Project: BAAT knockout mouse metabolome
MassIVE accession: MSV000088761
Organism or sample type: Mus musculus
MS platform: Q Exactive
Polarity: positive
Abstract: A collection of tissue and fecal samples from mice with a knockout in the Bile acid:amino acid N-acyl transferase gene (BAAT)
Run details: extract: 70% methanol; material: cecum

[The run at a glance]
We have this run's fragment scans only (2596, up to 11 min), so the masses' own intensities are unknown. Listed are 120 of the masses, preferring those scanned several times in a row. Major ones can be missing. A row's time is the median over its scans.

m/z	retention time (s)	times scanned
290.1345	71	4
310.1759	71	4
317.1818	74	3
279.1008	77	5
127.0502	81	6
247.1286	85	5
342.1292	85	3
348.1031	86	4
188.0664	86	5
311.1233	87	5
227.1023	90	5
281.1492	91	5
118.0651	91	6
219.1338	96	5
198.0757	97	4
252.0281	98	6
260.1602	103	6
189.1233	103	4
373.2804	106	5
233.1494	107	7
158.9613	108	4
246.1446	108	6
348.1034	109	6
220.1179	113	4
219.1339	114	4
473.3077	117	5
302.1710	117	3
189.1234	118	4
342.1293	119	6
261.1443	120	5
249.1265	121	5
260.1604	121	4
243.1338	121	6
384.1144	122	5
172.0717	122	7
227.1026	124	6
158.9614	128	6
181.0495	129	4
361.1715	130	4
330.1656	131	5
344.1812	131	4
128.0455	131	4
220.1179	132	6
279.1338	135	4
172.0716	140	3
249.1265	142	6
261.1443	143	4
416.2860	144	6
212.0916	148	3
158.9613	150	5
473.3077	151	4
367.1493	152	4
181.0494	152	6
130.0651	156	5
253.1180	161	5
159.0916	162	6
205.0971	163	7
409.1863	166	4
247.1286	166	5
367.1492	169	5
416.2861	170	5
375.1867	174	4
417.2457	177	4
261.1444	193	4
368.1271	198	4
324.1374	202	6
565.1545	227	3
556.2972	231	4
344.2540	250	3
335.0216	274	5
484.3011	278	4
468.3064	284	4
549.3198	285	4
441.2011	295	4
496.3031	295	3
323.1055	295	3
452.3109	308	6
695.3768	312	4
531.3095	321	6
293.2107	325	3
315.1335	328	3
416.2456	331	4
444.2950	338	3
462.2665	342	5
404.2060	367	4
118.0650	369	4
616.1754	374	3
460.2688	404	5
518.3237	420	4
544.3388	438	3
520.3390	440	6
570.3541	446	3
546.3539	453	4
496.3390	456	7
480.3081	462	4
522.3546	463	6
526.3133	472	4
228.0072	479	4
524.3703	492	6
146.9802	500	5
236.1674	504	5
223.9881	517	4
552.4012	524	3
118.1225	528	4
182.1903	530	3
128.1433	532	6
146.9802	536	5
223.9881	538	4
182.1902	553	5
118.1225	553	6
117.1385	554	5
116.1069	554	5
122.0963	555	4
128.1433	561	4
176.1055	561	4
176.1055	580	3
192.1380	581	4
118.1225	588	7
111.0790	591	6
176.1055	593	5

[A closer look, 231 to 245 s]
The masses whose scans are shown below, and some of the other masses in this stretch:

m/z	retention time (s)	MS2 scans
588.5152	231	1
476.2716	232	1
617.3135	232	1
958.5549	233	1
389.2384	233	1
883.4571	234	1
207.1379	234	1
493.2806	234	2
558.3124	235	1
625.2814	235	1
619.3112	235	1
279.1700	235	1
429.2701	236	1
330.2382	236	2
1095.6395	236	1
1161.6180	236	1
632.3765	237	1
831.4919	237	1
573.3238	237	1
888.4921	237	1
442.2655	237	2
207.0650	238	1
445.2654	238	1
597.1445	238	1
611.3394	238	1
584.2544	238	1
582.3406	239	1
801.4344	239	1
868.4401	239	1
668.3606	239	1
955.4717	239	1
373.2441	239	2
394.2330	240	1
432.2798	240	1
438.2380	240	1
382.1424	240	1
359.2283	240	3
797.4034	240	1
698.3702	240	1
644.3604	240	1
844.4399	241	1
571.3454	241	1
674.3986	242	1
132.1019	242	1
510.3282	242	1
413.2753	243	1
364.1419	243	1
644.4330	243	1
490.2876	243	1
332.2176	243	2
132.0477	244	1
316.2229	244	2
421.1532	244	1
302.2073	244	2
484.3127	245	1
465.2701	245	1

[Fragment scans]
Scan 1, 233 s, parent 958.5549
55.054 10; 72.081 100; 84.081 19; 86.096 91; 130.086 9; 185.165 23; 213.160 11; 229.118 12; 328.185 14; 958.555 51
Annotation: Tentative composition C42H76N11O14+. Likely class: Carboxylic acids and derivatives.
Peak assignments:
- 55.054: C4H7+
- 72.081: C4H10N+
- 84.081: C5H10N+
- 86.096: C5H12N+
- 130.086: C6H12NO2+
- 185.165: C10H21N2O+
- 213.160: C11H21N2O2+
- 229.118: C10H17N2O4+
- 328.185: C15H26N3O5+
- 958.555: C42H76N11O14+ precursor

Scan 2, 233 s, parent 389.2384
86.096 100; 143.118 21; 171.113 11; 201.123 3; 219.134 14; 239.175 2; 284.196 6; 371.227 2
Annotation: C17H33N4O6+; most likely C17H32N4O6 as [M+H]+. No structure assigned. Likely class: Polypeptides.
Peak assignments:
- 86.096: C5H12N+
- 143.118: C7H15N2O+
- 171.113: C8H15N2O2+
- 219.134: C9H19N2O4+
- 284.196: C14H26N3O3+

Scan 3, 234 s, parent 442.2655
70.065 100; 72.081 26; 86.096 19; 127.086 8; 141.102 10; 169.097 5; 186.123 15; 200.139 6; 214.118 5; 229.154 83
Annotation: C20H36N5O6+; most likely C20H35N5O6 as [M+H]+. No structure assigned.
Peak assignments:
- 70.065: C4H8N+
- 72.081: C4H10N+
- 86.096: C5H12N+
- 127.086: C6H11N2O+
- 141.102: C7H13N2O+
- 169.097: C8H13N2O2+
- 186.123: C8H16N3O2+
- 200.139: C9H18N3O2+
- 214.118: C9H16N3O3+
- 229.154: C11H21N2O3+
Candidates for C20H35N5O6 [M+H]+, with the chance of each:
- CCC(C)C(NC(=O)C1CCCN1C(=O)C(NC(=O)C(N)CC(N)=O)C(C)C)C(=O)O (in silico) (10%)
- CC(C)CC(NC(=O)C1CCCN1C(=O)C(NC(=O)C(N)CC(N)=O)C(C)C)C(=O)O (in silico) (5%)
- other (85%)

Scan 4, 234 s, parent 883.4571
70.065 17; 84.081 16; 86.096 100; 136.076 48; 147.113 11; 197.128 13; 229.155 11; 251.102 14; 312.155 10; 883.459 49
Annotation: Fragments with one fitting formula: 147.113 C6H15N2O2+, 136.076 C8H10NO+, 86.096 C5H12N+, 84.081 C5H10N+, 70.065 C4H8N+. Commonly read as 136.076 (tyrosine immonium), 86.096 (leucine or isoleucine immonium), 84.081 (lysine or pipecolate immonium), though other structures fit. No formula scored well. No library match.

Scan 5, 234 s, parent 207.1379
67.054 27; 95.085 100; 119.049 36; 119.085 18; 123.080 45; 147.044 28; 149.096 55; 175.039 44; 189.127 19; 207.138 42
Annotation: Ion formula C13H19O2+; adduct and structure open.
Peak assignments:
- 67.054: C5H7+
- 95.085: C7H11+
- 119.049: C8H7O+
- 119.085: C9H11+
- 123.080: C8H11O+
- 149.096: C10H13O+
- 189.127: C13H17O+
- 207.138: C13H19O2+ precursor

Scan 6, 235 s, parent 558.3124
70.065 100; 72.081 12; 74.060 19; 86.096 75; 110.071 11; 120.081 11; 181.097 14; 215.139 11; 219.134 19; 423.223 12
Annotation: C25H44N5O9+; most likely C25H43N5O9 as [M+H]+. No structure assigned.
Peak assignments:
- 70.065: C4H8N+
- 72.081: C4H10N+
- 74.060: C3H8NO+
- 86.096: C5H12N+
- 110.071: C5H8N3+
- 120.081: C8H10N+
- 181.097: C9H13N2O2+
- 215.139: C10H19N2O3+
- 219.134: C9H19N2O4+
- 423.223: C20H31N4O6+
Candidates for C25H43N5O9 [M+H]+, with the chance of each:
- CCC(C)C(NC(=O)C1CCCN1C(=O)C(N)CCC(=O)O)C(=O)NC(C(=O)NC(C(=O)O)C(C)C)C(C)O (in silico) (11%)
- other (89%)

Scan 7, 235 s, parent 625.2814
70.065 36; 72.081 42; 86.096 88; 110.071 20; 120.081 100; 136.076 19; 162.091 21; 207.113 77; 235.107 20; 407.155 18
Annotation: Tentative composition C27H41N6O11+.
Peak assignments:
- 70.065: C4H8N+
- 72.081: C4H10N+
- 86.096: C5H12N+
- 110.071: C5H8N3+
- 120.081: C8H10N+
- 136.076: C8H10NO+
- 162.091: C10H12NO+
- 207.113: C11H15N2O2+
- 235.107: C12H15N2O3+

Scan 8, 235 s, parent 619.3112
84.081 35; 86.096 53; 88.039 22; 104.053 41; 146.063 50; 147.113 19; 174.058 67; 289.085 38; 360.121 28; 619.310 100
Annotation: C26H47N6O9S+; most likely C26H46N6O9S as [M+H]+. No structure assigned. Likely class: Polypeptides.
Peak assignments:
- 84.081: C5H10N+
- 86.096: C5H12N+
- 88.039: C3H6NO2+
- 104.053: C4H10NS+
- 146.063: C6H12NOS+
- 147.113: C6H15N2O2+
- 174.058: C7H12NO2S+
- 360.121: C14H22N3O6S+
- 619.310: C26H47N6O9S+ precursor
Candidates for C26H46N6O9S [M+H]+, with the chance of each:
- CCC(C)C(NC(=O)C(C)NC(=O)C(CC(=O)O)NC(=O)C(CCSC)NC(C)=O)C(=O)NC(CCCCN)C(=O)O (in silico) (15%)
- other (85%)

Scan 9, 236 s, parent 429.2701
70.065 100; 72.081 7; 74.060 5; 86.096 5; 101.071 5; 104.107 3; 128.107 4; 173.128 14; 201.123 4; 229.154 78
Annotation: C20H37N4O6+; most likely C20H36N4O6 as [M+H]+. No structure assigned.
Peak assignments:
- 70.065: C4H8N+
- 72.081: C4H10N+
- 74.060: C3H8NO+
- 86.096: C5H12N+
- 101.071: C4H9N2O+
- 173.128: C8H17N2O2+
- 229.154: C11H21N2O3+
Candidates for C20H36N4O6 [M+H]+, with the chance of each:
- CCC(C)C(NC(=O)C1CCCN1C(=O)C(NC(=O)C(N)C(C)O)C(C)C)C(=O)O (in silico) (9%)
- CC(C)CC(NC(=O)C1CCCN1C(=O)C(NC(=O)C(N)C(C)O)C(C)C)C(=O)O (in silico) (3%)
- other (88%)

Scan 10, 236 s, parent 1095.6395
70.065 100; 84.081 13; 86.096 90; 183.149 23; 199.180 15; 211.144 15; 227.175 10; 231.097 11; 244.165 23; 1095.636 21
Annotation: Tentative composition C50H87N12O15+. Likely class: Polypeptides.
Peak assignments:
- 70.065: C4H8N+
- 84.081: C5H10N+
- 86.096: C5H12N+
- 183.149: C10H19N2O+
- 199.180: C11H23N2O+
- 211.144: C11H19N2O2+
- 227.175: C12H23N2O2+
- 231.097: C9H15N2O5+
- 244.165: C11H22N3O3+
- 1095.636: C50H87N12O15+ precursor

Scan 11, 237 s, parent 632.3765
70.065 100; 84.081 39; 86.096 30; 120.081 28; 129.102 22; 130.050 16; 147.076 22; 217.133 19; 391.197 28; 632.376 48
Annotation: C31H50N7O7+; most likely C31H49N7O7 as [M+H]+. No structure assigned. Likely class: Polypeptides.
Peak assignments:
- 70.065: C4H8N+
- 84.081: C5H10N+
- 86.096: C5H12N+
- 120.081: C8H10N+
- 129.102: C6H13N2O+
- 130.050: C5H8NO3+
- 147.076: C5H11N2O3+
- 217.133: C13H17N2O+
- 391.197: C19H27N4O5+
- 632.376: C31H50N7O7+ precursor

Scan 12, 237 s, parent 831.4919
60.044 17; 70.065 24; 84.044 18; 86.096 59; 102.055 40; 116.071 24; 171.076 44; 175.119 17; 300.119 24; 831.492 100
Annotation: Tentative composition C36H67N10O12+.
Peak assignments:
- 60.044: C2H6NO+
- 70.065: C4H8N+
- 84.044: C4H6NO+
- 86.096: C5H12N+
- 102.055: C4H8NO2+
- 116.071: C5H10NO2+
- 171.076: C7H11N2O3+
- 175.119: C6H15N4O2+
- 300.119: C12H18N3O6+
- 831.492: C36H67N10O12+ precursor

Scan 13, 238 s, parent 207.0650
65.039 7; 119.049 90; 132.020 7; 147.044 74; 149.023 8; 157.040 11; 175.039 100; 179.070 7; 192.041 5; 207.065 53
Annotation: Ion formula C11H11O4+; adduct and structure open.
Peak assignments:
- 65.039: C5H5+
- 119.049: C8H7O+
- 147.044: C9H7O2+
- 149.023: C8H5O3+
- 175.039: C10H7O3+
- 179.070: C10H11O3+
- 207.065: C11H11O4+ precursor

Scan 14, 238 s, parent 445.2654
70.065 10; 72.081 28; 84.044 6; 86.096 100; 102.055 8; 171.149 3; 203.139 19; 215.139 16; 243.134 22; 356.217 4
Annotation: C20H37N4O7+; most likely C20H36N4O7 as [M+H]+. No structure assigned.
Peak assignments:
- 70.065: C4H8N+
- 72.081: C4H10N+
- 84.044: C4H6NO+
- 86.096: C5H12N+
- 102.055: C4H8NO2+
- 203.139: C9H19N2O3+
- 215.139: C10H19N2O3+
- 243.134: C11H19N2O4+
Candidates for C20H36N4O7 [M+H]+, with the chance of each:
- CCC(C)C(NC(=O)C(C)NC(=O)C(CCC(=O)O)NC(=O)C(N)CC(C)C)C(=O)O (in silico) (10%)
- other (90%)

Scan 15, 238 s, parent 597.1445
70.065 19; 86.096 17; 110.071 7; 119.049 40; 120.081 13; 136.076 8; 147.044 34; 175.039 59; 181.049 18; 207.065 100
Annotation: Fragments with one fitting formula: 136.076 C8H10NO+, 120.081 C8H10N+, 110.071 C5H8N3+, 86.096 C5H12N+, 70.065 C4H8N+. Commonly read as 86.096 (leucine or isoleucine immonium), 70.065 (proline immonium), though other structures fit. No formula scored well. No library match.

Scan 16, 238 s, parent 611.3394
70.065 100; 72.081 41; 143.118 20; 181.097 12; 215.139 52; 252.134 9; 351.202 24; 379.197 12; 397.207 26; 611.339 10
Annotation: C28H47N6O9+; most likely C28H46N6O9 as [M+H]+. No structure assigned. Likely class: Polypeptides.
Peak assignments:
- 70.065: C4H8N+
- 72.081: C4H10N+
- 143.118: C7H15N2O+
- 181.097: C9H13N2O2+
- 215.139: C10H19N2O3+
- 252.134: C12H18N3O3+
- 397.207: C18H29N4O6+
- 611.339: C28H47N6O9+ precursor
Candidates for C28H46N6O9 [M+H]+, with the chance of each:
- CC(NC(=O)C1CCCN1C(=O)C(N)CCC(=O)O)C(=O)NC(C(=O)N1CCCC1C(=O)NC(C(=O)O)C(C)C)C(C)C (in silico) (17%)
- other (83%)

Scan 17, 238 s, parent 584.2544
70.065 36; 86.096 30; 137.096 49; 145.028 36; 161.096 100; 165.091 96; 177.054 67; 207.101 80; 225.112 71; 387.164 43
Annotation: Ion formula C24H42NO15+; adduct and structure open.
Peak assignments:
- 137.096: C9H13O+
- 145.028: C9H5O2+
- 161.096: C11H13O+
- 165.091: C10H13O2+
- 177.054: C10H9O3+
- 207.101: C12H15O3+
- 225.112: C12H17O4+
- 387.164: C18H27O9+

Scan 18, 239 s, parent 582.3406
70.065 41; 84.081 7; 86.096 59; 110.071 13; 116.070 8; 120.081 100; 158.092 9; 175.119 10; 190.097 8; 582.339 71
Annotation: Formula only (level 4): C30H43N7O5, [M+H]+.
Peak assignments:
- 70.065: C4H8N+
- 84.081: C5H10N+
- 86.096: C5H12N+
- 110.071: C5H8N3+
- 116.070: C5H10NO2+
- 120.081: C8H10N+
- 158.092: C6H12N3O2+
- 175.119: C6H15N4O2+
- 190.097: C10H12N3O+
- 582.339: C30H44N7O5+ precursor

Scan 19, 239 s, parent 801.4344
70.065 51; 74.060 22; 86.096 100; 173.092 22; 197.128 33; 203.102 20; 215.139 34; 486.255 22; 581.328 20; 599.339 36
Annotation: Fragments with one fitting formula: 173.092 C7H13N2O3+, 86.096 C5H12N+, 74.060 C3H8NO+, 70.065 C4H8N+. Commonly read as 86.096 (leucine or isoleucine immonium), 70.065 (proline immonium), though other structures fit. No formula scored well. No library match.

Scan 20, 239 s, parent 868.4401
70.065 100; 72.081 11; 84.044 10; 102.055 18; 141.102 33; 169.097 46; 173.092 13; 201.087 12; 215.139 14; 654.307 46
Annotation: C38H62N9O14+; most likely C38H61N9O14 as [M+H]+. No structure assigned. Likely class: Polypeptides.
Peak assignments:
- 70.065: C4H8N+
- 72.081: C4H10N+
- 84.044: C4H6NO+
- 102.055: C4H8NO2+
- 141.102: C7H13N2O+
- 169.097: C8H13N2O2+
- 173.092: C7H13N2O3+
- 201.087: C8H13N2O4+
- 215.139: C10H19N2O3+
- 654.307: C28H44N7O11+

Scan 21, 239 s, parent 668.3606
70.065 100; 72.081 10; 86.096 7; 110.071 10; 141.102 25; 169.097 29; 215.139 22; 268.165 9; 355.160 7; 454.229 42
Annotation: C30H50N7O10+; most likely C30H49N7O10 as [M+H]+. No structure assigned.
Peak assignments:
- 70.065: C4H8N+
- 72.081: C4H10N+
- 86.096: C5H12N+
- 110.071: C5H8N3+
- 141.102: C7H13N2O+
- 169.097: C8H13N2O2+
- 215.139: C10H19N2O3+
- 268.165: C13H22N3O3+
- 454.229: C20H32N5O7+

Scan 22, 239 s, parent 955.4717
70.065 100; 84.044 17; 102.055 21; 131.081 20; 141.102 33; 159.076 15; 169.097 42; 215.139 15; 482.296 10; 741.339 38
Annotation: Tentative composition C44H68N8NaO14+. This ion alone may not settle the call.
Peak assignments:
- 70.065: C4H8N+
- 84.044: C4H6NO+
- 102.055: C4H8NO2+
- 131.081: C5H11N2O2+
- 141.102: C7H13N2O+
- 159.076: C6H11N2O3+
- 169.097: C8H13N2O2+
- 215.139: C10H19N2O3+

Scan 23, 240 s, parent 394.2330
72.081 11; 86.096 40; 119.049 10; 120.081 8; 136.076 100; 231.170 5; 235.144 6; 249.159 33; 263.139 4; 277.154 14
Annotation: [M+H]+ of C20H31N3O5; a weak lead is Tyr-Leu-Val, CC(C)CC(NC(=O)C(N)Cc1ccc(O)cc1)C(=O)NC(C(=O)O)C(C)C or something close to it. Likely class: Carboxylic acids and derivatives.
Peak assignments:
- 72.081: C4H10N+
- 86.096: C5H12N+
- 119.049: C8H7O+
- 120.081: C8H10N+
- 136.076: C8H10NO+
- 231.170: C11H23N2O3+
- 235.144: C13H19N2O2+
- 249.159: C14H21N2O2+
- 277.154: C15H21N2O3+
Candidates for C20H31N3O5 [M+H]+, with the chance of each:
- Tyr-Leu-Val, CC(C)CC(NC(=O)C(N)Cc1ccc(O)cc1)C(=O)NC(C(=O)O)C(C)C (35%)
- Tyr-Ile-Val, CCC(C)C(NC(=O)C(N)Cc1ccc(O)cc1)C(=O)NC(C(=O)O)C(C)C (5%)
- Tyr-Val-Leu, CC(C)CC(NC(=O)C(NC(=O)C(N)Cc1ccc(O)cc1)C(C)C)C(=O)O (4%)
- other (56%)

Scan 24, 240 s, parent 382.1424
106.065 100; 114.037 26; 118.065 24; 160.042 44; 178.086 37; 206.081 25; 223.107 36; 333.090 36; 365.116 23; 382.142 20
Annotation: C17H24N3O5S+; most likely C17H23N3O5S as [M+H]+. No structure assigned.
Peak assignments:
- 106.065: C7H8N+
- 114.037: C5H8NS+
- 118.065: C8H8N+
- 160.042: C6H10NO2S+
- 178.086: C10H12NO2+
- 206.081: C11H12NO3+
- 223.107: C11H15N2O3+
- 333.090: C16H17N2O4S+
- 365.116: C17H21N2O5S+
- 382.142: C17H24N3O5S+ precursor
Candidates for C17H23N3O5S [M+H]+, with the chance of each:
- COC(=O)C(NC(=O)C(N)c1ccccc1)C1NC(C(=O)O)C(C)(C)S1 (in silico) (14%)
- other (86%)

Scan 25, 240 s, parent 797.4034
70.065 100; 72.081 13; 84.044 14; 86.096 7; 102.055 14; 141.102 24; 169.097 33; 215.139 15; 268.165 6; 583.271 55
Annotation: C35H57N8O13+; most likely C35H56N8O13 as [M+H]+. No structure assigned. Likely class: Polypeptides.
Peak assignments:
- 70.065: C4H8N+
- 72.081: C4H10N+
- 84.044: C4H6NO+
- 86.096: C5H12N+
- 102.055: C4H8NO2+
- 141.102: C7H13N2O+
- 169.097: C8H13N2O2+
- 215.139: C10H19N2O3+
- 268.165: C13H22N3O3+
- 583.271: C25H39N6O10+

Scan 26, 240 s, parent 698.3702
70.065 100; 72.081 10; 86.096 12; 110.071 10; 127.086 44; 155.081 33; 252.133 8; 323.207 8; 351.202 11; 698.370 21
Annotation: C31H52N7O11+; most likely C31H51N7O11 as [M+H]+. No structure assigned. Likely class: Polypeptides.
Peak assignments:
- 70.065: C4H8N+
- 72.081: C4H10N+
- 86.096: C5H12N+
- 110.071: C5H8N3+
- 127.086: C6H11N2O+
- 155.081: C7H11N2O2+
- 252.133: C12H18N3O3+
- 698.370: C31H52N7O11+ precursor
Candidates for C31H51N7O11 [M+H]+, with the chance of each:
- CCC(C)C(NC(=O)C(CCC(=O)O)NC(=O)C(CO)NC(=O)C(NC(=O)C1CCCN1C(=O)C1CCCN1C(=O)CN)C(C)C)C(=O)O (in silico) (7%)
- CC(C)CC(NC(=O)C(CCC(=O)O)NC(=O)C(CO)NC(=O)C(NC(=O)C1CCCN1C(=O)C1CCCN1C(=O)CN)C(C)C)C(=O)O (in silico) (6%)
- other (87%)

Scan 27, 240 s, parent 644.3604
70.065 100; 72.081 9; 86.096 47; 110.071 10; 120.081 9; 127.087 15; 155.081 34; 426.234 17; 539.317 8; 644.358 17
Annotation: C28H50N7O10+; most likely C28H49N7O10 as [M+H]+. No structure assigned. This scan alone may not settle the call.
Peak assignments:
- 70.065: C4H8N+
- 72.081: C4H10N+
- 86.096: C5H12N+
- 110.071: C5H8N3+
- 120.081: C8H10N+
- 127.087: C6H11N2O+
- 155.081: C7H11N2O2+
- 539.317: C25H43N6O7+
- 644.358: C28H50N7O10+ precursor

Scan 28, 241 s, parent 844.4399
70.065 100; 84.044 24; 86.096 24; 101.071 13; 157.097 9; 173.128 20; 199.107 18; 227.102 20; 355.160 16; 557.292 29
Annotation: C36H62N9O14+; most likely C36H61N9O14 as [M+H]+. No structure assigned. Likely class: Polypeptides.
Peak assignments:
- 70.065: C4H8N+
- 84.044: C4H6NO+
- 86.096: C5H12N+
- 101.071: C4H9N2O+
- 157.097: C7H13N2O2+
- 173.128: C8H17N2O2+
- 199.107: C9H15N2O3+
- 227.102: C10H15N2O4+

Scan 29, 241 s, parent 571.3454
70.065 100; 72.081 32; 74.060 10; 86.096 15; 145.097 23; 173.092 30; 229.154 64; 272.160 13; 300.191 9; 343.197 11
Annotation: C26H47N6O8+; most likely C26H46N6O8 as [M+H]+. No structure assigned.
Peak assignments:
- 70.065: C4H8N+
- 72.081: C4H10N+
- 74.060: C3H8NO+
- 86.096: C5H12N+
- 145.097: C6H13N2O2+
- 173.092: C7H13N2O3+
- 229.154: C11H21N2O3+
- 272.160: C12H22N3O4+
- 300.191: C14H26N3O4+
- 343.197: C15H27N4O5+

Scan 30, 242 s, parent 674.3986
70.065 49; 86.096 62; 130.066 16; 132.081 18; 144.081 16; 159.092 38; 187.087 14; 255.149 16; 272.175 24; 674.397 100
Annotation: Fragments with one fitting formula: 159.092 C10H11N2+, 144.081 C10H10N+, 132.081 C9H10N+, 130.066 C9H8N+, 86.096 C5H12N+, 70.065 C4H8N+. Commonly read as 159.092 (tryptophan immonium), 130.066 (indole methylene), 86.096 (leucine or isoleucine immonium), though other structures fit. No formula scored well. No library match.

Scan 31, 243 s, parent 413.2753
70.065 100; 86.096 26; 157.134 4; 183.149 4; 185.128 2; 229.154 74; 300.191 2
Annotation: C20H37N4O5+; most likely C20H36N4O5 as [M+H]+. No structure assigned. Likely class: Polypeptides.
Peak assignments:
- 70.065: C4H8N+
- 86.096: C5H12N+
- 183.149: C10H19N2O+
- 229.154: C11H21N2O3+

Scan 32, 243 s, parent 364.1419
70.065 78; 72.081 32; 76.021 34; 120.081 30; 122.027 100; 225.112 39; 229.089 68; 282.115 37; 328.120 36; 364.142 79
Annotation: C15H26NO7S+; most likely C15H25NO7S as [M+H]+. No structure assigned.
Peak assignments:
- 70.065: C4H8N+
- 72.081: C4H10N+
- 76.021: C2H6NS+
- 120.081: C8H10N+
- 122.027: C3H8NO2S+
- 225.112: C12H17O4+
- 229.089: C11H17O3S+
- 282.115: C14H20NO3S+
- 328.120: C15H22NO5S+
- 364.142: C15H26NO7S+ precursor
Candidates for C15H25NO7S [M+H]+, with the chance of each:
- NC(CSC(CC(=O)CCCCCCCC(=O)O)C(=O)O)C(=O)O (in silico) (17%)
- other (83%)

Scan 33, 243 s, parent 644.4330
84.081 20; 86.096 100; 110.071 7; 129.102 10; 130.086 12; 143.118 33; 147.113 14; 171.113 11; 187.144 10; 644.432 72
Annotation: C30H58N7O8+; most likely C30H57N7O8 as [M+H]+. No structure assigned.
Peak assignments:
- 84.081: C5H10N+
- 86.096: C5H12N+
- 110.071: C5H8N3+
- 129.102: C6H13N2O+
- 130.086: C6H12NO2+
- 143.118: C7H15N2O+
- 147.113: C6H15N2O2+
- 171.113: C8H15N2O2+
- 187.144: C9H19N2O2+
- 644.432: C30H58N7O8+ precursor

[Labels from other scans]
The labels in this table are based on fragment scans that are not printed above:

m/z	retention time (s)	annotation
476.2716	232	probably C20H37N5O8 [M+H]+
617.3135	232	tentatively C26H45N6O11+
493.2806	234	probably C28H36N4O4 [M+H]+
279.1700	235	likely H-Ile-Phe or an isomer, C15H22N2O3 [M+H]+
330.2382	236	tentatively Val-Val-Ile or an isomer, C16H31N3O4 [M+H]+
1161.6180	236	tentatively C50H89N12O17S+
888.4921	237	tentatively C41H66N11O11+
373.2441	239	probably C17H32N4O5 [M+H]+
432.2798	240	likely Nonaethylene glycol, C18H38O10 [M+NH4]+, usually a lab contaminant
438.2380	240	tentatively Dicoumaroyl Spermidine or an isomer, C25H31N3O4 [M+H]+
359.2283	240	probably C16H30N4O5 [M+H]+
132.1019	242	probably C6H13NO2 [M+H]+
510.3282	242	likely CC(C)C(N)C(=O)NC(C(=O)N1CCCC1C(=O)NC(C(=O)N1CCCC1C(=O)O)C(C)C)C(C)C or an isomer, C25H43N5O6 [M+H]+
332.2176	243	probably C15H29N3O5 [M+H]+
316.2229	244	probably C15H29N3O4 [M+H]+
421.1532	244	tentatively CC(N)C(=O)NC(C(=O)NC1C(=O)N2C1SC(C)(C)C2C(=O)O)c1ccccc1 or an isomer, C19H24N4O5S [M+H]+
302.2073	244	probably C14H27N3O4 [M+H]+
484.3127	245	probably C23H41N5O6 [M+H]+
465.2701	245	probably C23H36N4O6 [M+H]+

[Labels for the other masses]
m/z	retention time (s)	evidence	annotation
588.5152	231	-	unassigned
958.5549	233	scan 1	tentatively C42H76N11O14+
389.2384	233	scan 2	probably C17H32N4O6 [M+H]+
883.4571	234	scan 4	unassigned
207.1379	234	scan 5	C13H19O2+
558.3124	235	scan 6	probably C25H43N5O9 [M+H]+
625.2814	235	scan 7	tentatively C27H41N6O11+
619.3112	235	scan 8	probably C26H46N6O9S [M+H]+
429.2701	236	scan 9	probably C20H36N4O6 [M+H]+
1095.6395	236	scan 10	tentatively C50H87N12O15+
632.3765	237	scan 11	probably C31H49N7O7 [M+H]+
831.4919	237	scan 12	tentatively C36H67N10O12+
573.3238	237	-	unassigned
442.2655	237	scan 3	probably C20H35N5O6 [M+H]+
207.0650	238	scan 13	C11H11O4+
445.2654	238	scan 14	probably C20H36N4O7 [M+H]+
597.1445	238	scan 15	unassigned
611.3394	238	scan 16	probably C28H46N6O9 [M+H]+
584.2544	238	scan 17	C24H42NO15+
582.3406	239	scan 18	probably C30H43N7O5 [M+H]+
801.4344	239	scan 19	unassigned
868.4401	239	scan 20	probably C38H61N9O14 [M+H]+
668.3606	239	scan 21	probably C30H49N7O10 [M+H]+
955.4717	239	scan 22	tentatively C44H68N8NaO14+
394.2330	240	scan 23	tentatively Tyr-Leu-Val or an isomer, C20H31N3O5 [M+H]+
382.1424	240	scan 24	probably C17H23N3O5S [M+H]+
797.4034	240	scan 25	probably C35H56N8O13 [M+H]+
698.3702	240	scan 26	probably C31H51N7O11 [M+H]+
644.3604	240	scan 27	probably C28H49N7O10 [M+H]+
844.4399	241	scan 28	probably C36H61N9O14 [M+H]+
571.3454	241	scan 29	probably C26H46N6O8 [M+H]+
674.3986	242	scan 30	unassigned
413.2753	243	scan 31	probably C20H36N4O5 [M+H]+
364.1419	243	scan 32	probably C15H25NO7S [M+H]+
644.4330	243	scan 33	probably C30H57N7O8 [M+H]+
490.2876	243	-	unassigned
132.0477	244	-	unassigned